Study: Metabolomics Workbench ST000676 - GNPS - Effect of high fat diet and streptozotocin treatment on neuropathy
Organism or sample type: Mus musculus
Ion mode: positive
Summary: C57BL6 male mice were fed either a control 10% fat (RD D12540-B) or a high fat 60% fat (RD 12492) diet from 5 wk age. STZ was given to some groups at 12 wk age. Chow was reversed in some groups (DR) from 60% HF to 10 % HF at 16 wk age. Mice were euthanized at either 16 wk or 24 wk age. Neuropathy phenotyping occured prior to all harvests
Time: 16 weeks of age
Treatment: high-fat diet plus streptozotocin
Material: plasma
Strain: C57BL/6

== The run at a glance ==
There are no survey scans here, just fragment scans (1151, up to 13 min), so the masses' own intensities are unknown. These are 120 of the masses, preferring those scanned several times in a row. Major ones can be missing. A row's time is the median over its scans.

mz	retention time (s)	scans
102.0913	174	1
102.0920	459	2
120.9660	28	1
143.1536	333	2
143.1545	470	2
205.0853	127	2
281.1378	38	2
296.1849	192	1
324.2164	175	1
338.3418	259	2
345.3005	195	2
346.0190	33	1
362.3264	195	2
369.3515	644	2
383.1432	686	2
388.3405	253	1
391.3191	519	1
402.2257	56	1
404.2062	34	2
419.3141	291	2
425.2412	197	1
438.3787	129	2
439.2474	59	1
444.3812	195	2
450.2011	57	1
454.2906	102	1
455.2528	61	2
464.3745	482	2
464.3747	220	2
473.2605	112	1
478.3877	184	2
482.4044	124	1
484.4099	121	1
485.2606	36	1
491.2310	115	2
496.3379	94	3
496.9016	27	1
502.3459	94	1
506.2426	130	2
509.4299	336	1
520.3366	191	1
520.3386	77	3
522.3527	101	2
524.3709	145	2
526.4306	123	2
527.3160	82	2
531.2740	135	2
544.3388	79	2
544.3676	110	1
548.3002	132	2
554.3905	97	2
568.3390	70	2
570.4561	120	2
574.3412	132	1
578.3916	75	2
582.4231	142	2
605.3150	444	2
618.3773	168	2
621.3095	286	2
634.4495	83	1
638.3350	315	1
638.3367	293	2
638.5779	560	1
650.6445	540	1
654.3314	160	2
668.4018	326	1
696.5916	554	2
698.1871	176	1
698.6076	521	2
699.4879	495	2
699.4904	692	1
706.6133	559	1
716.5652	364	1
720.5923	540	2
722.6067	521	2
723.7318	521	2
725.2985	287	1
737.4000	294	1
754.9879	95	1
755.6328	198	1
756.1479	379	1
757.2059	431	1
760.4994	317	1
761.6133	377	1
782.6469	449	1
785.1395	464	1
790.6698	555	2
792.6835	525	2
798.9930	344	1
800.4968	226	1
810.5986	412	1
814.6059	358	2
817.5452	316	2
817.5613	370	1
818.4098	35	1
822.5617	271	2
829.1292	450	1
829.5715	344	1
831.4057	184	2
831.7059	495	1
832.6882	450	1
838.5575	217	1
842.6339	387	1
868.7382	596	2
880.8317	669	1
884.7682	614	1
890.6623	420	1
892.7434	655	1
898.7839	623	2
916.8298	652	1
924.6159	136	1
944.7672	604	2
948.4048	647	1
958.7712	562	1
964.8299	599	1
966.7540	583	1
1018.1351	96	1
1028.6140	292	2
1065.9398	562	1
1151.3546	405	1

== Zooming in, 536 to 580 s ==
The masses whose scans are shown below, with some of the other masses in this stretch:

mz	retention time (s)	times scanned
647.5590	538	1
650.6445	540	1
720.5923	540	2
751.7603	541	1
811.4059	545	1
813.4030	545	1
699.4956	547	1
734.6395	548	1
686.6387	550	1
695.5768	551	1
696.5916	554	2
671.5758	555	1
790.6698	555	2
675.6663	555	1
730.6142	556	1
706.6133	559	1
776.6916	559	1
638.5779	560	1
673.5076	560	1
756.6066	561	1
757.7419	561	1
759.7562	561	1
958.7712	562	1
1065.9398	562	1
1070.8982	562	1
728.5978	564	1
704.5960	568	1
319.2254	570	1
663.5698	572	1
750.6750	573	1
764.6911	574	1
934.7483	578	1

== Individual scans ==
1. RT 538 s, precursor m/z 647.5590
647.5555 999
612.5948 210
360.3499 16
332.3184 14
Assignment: Tentative composition C39H76NaO5+.

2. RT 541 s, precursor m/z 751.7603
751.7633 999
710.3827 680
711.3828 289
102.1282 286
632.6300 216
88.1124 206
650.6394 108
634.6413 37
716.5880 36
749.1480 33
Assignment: Fragments with one fitting formula: 102.1282 C6H16N+, 88.1124 C5H14N+.

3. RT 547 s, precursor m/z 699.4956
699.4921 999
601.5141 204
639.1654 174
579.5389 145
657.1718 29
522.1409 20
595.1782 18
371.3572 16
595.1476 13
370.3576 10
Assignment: Ion C37H73NaO8P+, likely [M+Na]+ of C37H73O8P; structure open.

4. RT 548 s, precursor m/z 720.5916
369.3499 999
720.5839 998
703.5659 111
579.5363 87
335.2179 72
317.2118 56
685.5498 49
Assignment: Formula candidates: C42H78N3O6+ 0.08. Precursor loses NH3 to 703.5659.

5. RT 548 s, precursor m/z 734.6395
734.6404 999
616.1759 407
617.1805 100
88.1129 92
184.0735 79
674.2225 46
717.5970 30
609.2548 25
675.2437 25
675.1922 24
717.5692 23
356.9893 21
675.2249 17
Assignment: Tentative composition C49H84NO3+. This scan alone may not settle the call.

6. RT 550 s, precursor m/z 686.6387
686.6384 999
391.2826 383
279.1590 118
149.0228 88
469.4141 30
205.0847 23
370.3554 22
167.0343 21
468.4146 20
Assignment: Ion formula C43H85NNaO3+; adduct and structure open. This ion alone may not settle the call.

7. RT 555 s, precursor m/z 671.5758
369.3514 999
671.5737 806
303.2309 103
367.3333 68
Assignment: Likely the lipid CE 20:5 (C47H74O2, [M+H]+).
Peak assignments:
671.5737 C47H75O2+ (precursor)
369.3514 C27H45+
367.3333 C27H43+
303.2309 C20H31O2+

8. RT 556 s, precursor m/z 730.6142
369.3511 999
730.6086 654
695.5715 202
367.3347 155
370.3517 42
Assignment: Likely the lipid CE 22:6;O (C49H76O3, [M+NH4]+).
Peak assignments:
730.6086 C49H80NO3+ (precursor)
695.5715 C49H75O2+
369.3511 C27H45+
367.3347 C27H43+

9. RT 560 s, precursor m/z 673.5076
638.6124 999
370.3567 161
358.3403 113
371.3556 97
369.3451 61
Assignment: Likely inorganic or metal-containing ion. This scan alone may not settle the call.

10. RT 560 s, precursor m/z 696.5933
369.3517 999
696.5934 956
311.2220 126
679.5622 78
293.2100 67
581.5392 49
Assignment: Ion C45H78NO4+, likely [M+NH4]+ of C45H74O4; structure open. Class: Steroids and steroid derivatives.
Peak assignments:
696.5934 C45H78NO4+ (precursor)
679.5622 C45H75O4+
369.3517 C27H45+
311.2220 C18H31O4+
293.2100 C18H29O3+

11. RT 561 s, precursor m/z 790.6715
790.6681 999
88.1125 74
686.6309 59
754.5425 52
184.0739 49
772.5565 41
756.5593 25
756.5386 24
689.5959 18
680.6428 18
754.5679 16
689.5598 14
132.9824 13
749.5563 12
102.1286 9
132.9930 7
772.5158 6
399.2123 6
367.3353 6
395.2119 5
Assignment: ether phosphatidylcholine; PC O-37:0; C45H92NO7P; [M+H]+. Only the total of carbons and double bonds is known.
Peak assignments:
790.6681 C45H93NO7P+ (precursor)
367.3353 C27H43+
184.0739 C5H15NO4P+
102.1286 C6H16N+
88.1125 C5H14N+

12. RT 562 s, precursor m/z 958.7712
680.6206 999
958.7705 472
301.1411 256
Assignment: Tentative composition C56H105NNaO9+. This ion alone may not settle the call.

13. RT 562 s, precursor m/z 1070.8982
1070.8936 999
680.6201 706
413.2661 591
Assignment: Tentative composition C66H120NO9+. This ion alone may not settle the call.
Peak assignments:
1070.8936 C66H120NO9+ (precursor)
680.6201 C42H82NO5+
413.2661 C26H37O4+

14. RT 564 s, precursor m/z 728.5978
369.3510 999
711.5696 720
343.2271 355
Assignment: Tentatively the lipid CE 22:7;O (C49H74O3, [M+NH4]+).
Peak assignments:
711.5696 C49H75O3+
369.3510 C27H45+
343.2271 C22H31O3+

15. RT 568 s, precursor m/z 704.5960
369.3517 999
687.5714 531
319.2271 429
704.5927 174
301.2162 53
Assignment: Likely the lipid CE 20:5;O (C47H74O3, [M+NH4]+).
Peak assignments:
704.5927 C47H78NO3+ (precursor)
687.5714 C47H75O3+
369.3517 C27H45+
319.2271 C20H31O3+
301.2162 C20H29O2+

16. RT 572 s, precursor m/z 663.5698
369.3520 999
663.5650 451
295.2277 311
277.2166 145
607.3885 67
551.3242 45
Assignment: Ion C45H75O3+, likely [M+H]+ of C45H74O3; structure open.
Ranked candidates for C45H74O3 [M+H]+:
CCCCCc1oc(CCCCCCC(=O)OC2CCC3(C)C(=CCC4C3CCC3(C)C(C(C)CCCC(C)C)CCC43)C2)c(C)c1C, p=0.14
other, p=0.86
Peak assignments:
663.5650 C45H75O3+ (precursor)
369.3520 C27H45+
295.2277 C18H31O3+
277.2166 C18H29O2+

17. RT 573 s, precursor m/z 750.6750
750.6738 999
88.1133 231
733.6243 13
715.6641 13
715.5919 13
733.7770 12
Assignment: Formula candidates: C50H88NO3+ 0.31. Fragments with one fitting formula: 88.1133 C5H14N+.

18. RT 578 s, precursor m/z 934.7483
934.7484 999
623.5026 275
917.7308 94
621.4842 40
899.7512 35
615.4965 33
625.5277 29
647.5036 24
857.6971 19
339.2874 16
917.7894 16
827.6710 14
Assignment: Tentative composition C59H100NO7+.
Peak assignments:
934.7484 C59H100NO7+ (precursor)
857.6971 C57H93O5+
827.6710 C52H91O7+
647.5036 C43H67O4+
623.5026 C41H67O4+
621.4842 C41H65O4+
615.4965 C39H67O5+
339.2874 C21H39O3+

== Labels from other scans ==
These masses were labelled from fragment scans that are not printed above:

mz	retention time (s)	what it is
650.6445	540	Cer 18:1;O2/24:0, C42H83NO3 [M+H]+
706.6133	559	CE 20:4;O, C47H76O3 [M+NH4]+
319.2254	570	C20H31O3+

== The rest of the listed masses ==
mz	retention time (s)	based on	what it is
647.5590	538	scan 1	tentatively C39H76NaO5+
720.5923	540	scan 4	unknown
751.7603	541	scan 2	unknown
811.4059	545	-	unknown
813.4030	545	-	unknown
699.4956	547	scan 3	probably C37H73O8P [M+Na]+
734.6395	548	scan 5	tentatively C49H84NO3+
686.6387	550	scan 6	probably C43H85NNaO3+
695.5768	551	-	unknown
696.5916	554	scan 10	probably C45H74O4 [M+NH4]+
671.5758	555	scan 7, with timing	likely CE 20:5, C47H74O2 [M+H]+, though it may just be [M+H-H2O]+ of the molecule that gives 706.6133 (CE 20:4;O)
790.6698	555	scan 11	PC O-37:0, C45H92NO7P [M+H]+
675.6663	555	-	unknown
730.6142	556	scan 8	likely CE 22:6;O, C49H76O3 [M+NH4]+
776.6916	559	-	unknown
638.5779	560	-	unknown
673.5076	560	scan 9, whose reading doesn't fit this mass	unknown
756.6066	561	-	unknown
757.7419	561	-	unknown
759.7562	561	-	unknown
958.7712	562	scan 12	tentatively C56H105NNaO9+
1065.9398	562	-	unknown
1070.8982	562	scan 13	tentatively C66H120NO9+
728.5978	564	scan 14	tentatively CE 22:7;O, C49H74O3 [M+NH4]+
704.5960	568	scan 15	likely CE 20:5;O, C47H74O3 [M+NH4]+
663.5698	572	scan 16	probably C45H74O3 [M+H]+
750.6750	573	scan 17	unknown
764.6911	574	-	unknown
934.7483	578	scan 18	tentatively C59H100NO7+